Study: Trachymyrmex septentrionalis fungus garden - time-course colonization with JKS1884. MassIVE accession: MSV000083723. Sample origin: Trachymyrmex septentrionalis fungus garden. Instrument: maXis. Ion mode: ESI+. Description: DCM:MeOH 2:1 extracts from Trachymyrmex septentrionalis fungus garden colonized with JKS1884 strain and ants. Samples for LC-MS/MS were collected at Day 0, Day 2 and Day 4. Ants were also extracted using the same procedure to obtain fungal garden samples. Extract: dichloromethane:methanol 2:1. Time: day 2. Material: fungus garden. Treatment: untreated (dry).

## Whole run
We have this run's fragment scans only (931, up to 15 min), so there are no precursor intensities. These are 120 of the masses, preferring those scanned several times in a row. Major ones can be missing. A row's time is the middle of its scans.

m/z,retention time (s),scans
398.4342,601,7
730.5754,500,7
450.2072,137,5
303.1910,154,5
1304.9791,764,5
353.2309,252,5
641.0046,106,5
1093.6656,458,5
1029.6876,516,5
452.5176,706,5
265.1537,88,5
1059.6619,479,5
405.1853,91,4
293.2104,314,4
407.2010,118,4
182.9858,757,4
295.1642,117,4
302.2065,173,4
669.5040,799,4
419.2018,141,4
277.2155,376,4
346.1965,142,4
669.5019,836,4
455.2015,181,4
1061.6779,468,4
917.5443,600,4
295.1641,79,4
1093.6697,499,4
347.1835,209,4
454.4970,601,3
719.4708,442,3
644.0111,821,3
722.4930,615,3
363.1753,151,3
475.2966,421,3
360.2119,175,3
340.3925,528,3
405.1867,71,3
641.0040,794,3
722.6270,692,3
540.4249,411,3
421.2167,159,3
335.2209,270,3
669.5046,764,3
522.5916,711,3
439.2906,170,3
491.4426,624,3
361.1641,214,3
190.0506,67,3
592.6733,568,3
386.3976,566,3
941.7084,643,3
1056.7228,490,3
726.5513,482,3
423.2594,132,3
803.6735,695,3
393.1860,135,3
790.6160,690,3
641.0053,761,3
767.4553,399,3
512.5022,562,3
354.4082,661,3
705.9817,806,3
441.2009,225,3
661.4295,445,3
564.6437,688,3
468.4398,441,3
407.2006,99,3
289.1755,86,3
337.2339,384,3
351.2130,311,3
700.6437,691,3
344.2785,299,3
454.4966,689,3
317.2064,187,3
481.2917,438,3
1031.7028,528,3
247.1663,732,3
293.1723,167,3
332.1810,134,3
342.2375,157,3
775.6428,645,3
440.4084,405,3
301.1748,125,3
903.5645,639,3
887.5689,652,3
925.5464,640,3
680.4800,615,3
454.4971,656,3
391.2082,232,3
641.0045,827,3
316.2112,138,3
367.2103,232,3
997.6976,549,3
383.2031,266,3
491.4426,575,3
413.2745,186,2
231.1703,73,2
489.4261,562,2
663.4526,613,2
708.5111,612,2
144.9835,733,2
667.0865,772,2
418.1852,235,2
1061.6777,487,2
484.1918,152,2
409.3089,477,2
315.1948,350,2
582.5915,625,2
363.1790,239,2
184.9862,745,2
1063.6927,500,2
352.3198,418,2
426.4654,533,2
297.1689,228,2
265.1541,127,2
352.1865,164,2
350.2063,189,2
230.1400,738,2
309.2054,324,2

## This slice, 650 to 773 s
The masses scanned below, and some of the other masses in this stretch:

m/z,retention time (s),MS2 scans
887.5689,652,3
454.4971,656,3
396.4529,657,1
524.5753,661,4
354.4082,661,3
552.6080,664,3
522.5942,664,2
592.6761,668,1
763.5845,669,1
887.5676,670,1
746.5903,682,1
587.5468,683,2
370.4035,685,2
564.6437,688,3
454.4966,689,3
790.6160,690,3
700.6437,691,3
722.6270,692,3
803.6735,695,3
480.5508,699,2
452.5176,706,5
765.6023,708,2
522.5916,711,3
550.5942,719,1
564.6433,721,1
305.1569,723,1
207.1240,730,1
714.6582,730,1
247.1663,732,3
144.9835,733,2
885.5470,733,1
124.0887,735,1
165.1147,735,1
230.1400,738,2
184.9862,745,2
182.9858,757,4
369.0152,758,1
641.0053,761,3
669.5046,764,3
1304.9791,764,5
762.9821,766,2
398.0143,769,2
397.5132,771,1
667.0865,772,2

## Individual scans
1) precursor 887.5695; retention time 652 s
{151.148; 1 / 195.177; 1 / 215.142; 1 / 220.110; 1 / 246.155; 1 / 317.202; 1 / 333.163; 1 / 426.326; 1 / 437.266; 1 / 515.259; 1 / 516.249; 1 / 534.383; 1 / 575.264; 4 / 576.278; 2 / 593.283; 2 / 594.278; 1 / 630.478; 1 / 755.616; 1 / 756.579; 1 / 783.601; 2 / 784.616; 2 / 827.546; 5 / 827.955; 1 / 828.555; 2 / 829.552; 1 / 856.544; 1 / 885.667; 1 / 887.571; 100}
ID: By mass alone: 151.148 C11H19+. No formula scored well. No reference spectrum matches.

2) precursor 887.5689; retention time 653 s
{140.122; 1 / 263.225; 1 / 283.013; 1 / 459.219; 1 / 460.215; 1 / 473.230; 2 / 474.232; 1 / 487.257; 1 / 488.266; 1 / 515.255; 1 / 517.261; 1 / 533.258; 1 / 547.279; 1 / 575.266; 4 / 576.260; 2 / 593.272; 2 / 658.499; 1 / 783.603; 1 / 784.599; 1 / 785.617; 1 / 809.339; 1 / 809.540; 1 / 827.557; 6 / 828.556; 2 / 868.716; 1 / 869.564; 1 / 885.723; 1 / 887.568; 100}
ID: Mass differences fit H2O to 869.564, C2H4O2 to 827.557. No formula scored well. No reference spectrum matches.

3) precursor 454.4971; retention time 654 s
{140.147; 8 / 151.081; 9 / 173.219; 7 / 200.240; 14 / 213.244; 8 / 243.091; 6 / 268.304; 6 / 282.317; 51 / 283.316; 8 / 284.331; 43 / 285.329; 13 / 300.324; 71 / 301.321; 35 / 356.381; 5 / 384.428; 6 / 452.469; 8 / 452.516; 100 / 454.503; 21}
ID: Ion formula C30H64NO+; adduct and structure open. A better scan would help confirm this.

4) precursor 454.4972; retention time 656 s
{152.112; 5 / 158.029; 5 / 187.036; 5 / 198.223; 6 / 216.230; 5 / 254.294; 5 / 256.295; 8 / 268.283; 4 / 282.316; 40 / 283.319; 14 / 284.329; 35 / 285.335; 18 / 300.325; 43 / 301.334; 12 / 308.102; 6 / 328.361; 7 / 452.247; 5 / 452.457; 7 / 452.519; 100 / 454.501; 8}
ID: Ion formula C30H64NO+; adduct and structure open. A better scan would help confirm this.

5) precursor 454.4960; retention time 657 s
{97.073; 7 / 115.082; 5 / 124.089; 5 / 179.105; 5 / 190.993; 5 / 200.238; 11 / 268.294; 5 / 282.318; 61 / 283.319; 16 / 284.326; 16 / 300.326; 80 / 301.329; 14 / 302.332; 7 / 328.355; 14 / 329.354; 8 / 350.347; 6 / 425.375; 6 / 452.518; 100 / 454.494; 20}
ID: Ion formula C30H64NO+; adduct and structure open. A better scan would help confirm this.

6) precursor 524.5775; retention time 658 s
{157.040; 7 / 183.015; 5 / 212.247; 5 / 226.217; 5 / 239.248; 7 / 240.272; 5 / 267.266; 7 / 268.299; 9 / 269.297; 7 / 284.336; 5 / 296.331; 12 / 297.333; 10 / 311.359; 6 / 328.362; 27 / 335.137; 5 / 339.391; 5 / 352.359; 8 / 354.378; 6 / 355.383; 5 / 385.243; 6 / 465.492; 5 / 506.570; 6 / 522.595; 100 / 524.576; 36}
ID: Best ion formula, uncertain: C35H74NO+. A better scan would help confirm this. Much of the strong signal is not assigned to this ion.

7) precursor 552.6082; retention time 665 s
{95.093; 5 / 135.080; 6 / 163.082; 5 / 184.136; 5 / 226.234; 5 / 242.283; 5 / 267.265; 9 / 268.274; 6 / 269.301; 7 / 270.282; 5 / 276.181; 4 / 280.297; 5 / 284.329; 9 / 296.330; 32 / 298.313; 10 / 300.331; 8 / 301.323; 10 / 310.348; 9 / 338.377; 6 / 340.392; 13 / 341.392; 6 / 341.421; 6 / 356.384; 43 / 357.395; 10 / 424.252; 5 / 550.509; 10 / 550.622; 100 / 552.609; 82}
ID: Best ion formula, uncertain: C37H78NO+. A better scan would help confirm this.

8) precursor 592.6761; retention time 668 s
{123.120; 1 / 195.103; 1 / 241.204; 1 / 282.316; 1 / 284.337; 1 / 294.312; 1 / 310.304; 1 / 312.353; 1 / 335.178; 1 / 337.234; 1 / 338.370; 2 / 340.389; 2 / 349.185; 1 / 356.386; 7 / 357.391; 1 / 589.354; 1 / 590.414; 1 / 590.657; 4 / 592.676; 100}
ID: Best ion formula, uncertain: C41H86N+. A better scan would help confirm this.

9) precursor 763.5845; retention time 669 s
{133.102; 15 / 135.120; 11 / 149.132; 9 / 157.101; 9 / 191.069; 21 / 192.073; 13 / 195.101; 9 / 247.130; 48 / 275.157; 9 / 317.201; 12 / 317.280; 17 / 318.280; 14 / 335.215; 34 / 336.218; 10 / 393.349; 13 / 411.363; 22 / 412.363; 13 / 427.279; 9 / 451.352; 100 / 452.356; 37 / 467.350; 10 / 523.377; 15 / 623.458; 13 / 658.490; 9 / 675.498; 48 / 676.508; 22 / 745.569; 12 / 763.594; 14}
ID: By mass alone: 133.102 C10H13+. No formula scored well. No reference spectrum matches.

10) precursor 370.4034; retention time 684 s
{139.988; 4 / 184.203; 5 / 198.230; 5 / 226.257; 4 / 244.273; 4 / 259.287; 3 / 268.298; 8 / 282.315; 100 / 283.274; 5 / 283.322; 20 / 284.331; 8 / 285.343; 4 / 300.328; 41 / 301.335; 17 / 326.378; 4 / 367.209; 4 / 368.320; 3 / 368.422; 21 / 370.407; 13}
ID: Best ion formula, uncertain: C24H52NO+. A better scan would help confirm this.

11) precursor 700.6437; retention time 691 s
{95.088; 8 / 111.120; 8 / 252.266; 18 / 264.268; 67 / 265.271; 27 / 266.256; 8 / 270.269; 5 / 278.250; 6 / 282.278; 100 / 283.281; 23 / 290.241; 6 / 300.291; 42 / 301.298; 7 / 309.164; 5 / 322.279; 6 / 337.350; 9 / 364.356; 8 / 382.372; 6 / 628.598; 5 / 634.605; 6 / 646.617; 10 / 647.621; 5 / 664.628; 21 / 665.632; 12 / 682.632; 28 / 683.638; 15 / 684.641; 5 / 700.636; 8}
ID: Ion formula C42H86NO6+; adduct and structure open. A better scan would help confirm this.

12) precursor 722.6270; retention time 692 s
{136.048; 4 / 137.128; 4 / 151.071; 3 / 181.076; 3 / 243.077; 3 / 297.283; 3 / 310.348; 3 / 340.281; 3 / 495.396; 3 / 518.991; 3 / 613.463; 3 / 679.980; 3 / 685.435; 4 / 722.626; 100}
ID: Ion formula C42H85NNaO6+; adduct and structure open. This ion alone may not settle the call.

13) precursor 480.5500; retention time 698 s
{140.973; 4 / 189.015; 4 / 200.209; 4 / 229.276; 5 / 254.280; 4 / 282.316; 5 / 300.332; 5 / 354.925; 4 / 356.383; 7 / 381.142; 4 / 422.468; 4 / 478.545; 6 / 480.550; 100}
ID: Best ion formula, uncertain: C33H70N+.

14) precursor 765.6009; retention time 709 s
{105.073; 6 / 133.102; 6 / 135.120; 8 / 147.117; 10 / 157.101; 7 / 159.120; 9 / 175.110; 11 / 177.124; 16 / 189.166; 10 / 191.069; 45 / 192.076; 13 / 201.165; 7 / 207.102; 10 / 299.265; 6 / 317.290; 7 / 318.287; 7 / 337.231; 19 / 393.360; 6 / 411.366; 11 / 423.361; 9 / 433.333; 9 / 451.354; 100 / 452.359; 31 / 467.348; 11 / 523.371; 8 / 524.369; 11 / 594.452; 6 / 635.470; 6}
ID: By mass alone: 147.117 C11H15+, 133.102 C10H13+. No formula scored well. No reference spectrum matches.

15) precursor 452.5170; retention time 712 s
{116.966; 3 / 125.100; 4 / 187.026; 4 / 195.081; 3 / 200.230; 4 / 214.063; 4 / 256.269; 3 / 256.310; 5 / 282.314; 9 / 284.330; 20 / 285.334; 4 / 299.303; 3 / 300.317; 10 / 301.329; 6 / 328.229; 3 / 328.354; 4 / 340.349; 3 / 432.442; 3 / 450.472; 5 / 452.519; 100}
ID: Best ion formula, uncertain: C31H66N+.

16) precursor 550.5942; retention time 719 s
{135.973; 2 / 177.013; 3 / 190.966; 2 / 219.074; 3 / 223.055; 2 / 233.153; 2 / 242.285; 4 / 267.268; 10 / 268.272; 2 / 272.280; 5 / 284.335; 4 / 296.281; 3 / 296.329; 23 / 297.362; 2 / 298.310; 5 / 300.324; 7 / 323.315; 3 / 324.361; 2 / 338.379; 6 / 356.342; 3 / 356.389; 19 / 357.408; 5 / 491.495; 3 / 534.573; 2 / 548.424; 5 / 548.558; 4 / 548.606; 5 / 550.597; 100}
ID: Best ion formula, uncertain: C37H76NO+. A better scan would help confirm this.

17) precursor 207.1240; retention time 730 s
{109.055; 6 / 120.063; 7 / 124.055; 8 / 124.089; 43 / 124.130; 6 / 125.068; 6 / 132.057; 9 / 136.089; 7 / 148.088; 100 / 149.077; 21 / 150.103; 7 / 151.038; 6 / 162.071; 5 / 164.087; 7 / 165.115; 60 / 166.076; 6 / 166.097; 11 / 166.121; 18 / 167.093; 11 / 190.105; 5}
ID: C10H15N4O+; most likely C10H14N4O as [M+H]+. No structure assigned.
Fragment ions: m/z 132.057 C7H6N3+ (C3H9NO lost); m/z 148.088 C8H10N3+ (C2H5NO lost); m/z 150.103 C8H12N3+ (C2H3NO lost); m/z 165.115 C8H13N4+ (C2H2O lost); m/z 166.121 C8H14N4+•; m/z 167.093 C7H11N4O+ (C3H4 lost)

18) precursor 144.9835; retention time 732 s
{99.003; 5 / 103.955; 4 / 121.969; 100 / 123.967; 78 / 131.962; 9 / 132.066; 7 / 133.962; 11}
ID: Reads as inorganic or metal-containing ion.

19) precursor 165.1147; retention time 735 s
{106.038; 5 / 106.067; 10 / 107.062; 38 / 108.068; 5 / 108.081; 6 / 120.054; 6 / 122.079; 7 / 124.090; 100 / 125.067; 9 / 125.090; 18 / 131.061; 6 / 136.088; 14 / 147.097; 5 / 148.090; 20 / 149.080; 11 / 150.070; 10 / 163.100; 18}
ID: Mass differences fit NH3 to 148.090. By mass alone: 106.067 C7H8N+. No formula scored well. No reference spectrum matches.

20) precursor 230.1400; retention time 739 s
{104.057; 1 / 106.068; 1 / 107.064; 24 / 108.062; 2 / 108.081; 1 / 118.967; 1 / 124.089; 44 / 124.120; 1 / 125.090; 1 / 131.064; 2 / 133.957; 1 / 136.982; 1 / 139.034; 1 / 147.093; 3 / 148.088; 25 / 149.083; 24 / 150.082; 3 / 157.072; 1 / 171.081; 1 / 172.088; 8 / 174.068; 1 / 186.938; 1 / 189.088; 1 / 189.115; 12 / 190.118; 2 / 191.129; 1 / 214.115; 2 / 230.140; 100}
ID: Ion formula C12H16N5+; adduct and structure open. Likely class: Diazines. A better scan would help confirm this.
Fragment ions: m/z 147.093 C9H11N2+ (C3H5N3 lost); m/z 148.088 C8H10N3+ (C4H6N2 lost); m/z 149.083 C7H9N4+ (C5H7N lost); m/z 172.088 C10H10N3+ (C2H6N2 lost); m/z 189.115 C10H13N4+ (C2H3N lost); m/z 230.140 C12H16N5+ precursor

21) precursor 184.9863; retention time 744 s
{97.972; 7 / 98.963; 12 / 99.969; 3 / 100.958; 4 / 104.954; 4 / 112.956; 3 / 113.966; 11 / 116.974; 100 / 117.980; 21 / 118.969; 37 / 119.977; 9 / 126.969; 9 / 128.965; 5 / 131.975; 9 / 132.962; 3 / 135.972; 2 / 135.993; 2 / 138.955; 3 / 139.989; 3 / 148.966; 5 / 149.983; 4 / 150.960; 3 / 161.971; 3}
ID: Reads as inorganic or metal-containing ion.

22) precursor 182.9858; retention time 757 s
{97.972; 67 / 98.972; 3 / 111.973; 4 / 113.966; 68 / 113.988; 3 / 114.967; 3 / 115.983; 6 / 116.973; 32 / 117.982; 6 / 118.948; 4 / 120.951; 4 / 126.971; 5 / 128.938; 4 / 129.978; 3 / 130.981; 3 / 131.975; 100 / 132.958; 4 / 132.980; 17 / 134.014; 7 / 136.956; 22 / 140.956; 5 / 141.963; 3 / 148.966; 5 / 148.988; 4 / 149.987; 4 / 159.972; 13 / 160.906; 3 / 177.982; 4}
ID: Reads as inorganic or metal-containing ion.

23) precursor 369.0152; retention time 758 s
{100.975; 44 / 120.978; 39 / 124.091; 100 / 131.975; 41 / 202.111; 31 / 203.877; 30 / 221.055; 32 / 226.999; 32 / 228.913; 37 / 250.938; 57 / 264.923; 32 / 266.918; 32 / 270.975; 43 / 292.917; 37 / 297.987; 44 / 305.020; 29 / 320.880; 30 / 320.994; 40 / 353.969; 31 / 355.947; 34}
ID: Best ion formula, uncertain: C12H16KN2O5P2+. A better scan would help confirm this.

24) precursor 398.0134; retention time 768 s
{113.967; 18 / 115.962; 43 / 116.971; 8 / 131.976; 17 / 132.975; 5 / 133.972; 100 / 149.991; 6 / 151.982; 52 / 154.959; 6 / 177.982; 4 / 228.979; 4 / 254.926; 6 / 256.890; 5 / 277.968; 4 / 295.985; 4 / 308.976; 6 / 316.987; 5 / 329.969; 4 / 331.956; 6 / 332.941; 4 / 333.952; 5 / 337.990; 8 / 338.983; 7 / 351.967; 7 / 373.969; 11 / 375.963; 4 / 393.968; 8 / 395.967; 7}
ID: Reads as inorganic or metal-containing ion.

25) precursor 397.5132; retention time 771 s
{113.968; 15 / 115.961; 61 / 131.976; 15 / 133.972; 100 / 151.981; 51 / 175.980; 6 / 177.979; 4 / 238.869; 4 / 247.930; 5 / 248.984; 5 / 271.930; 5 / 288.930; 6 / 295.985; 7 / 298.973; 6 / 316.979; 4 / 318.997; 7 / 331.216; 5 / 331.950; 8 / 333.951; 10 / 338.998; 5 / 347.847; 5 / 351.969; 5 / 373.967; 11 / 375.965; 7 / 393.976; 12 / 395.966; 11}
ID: Reads as inorganic or metal-containing ion.

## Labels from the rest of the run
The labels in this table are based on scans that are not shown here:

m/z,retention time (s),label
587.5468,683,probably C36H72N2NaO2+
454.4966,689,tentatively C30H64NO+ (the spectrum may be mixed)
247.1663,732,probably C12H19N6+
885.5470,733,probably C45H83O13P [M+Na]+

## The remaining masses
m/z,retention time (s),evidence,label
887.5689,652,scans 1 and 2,unknown
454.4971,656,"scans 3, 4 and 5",probably C30H64NO+
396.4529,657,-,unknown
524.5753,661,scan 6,tentatively C35H74NO+ (the spectrum may be mixed)
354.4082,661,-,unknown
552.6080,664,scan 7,tentatively C37H78NO+
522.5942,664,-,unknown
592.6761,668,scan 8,tentatively C41H86N+
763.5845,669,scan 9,unknown
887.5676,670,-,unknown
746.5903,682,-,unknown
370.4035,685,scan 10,tentatively C24H52NO+
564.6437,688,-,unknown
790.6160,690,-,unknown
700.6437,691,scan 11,probably C42H86NO6+
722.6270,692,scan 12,probably C42H85NNaO6+
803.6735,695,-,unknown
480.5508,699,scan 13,tentatively C33H70N+
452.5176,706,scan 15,tentatively C31H66N+
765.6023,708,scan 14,unknown
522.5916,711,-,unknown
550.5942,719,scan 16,tentatively C37H76NO+
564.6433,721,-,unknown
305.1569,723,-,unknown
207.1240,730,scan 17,probably C10H14N4O [M+H]+
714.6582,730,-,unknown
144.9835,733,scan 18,probably an inorganic or metal-containing ion
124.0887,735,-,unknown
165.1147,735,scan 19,unknown
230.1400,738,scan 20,probably C12H16N5+
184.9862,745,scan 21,probably an inorganic or metal-containing ion
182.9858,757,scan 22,probably an inorganic or metal-containing ion
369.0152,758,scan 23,tentatively C12H16KN2O5P2+
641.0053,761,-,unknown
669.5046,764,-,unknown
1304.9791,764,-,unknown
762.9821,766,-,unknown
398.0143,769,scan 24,probably an inorganic or metal-containing ion
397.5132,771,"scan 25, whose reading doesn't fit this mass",unknown
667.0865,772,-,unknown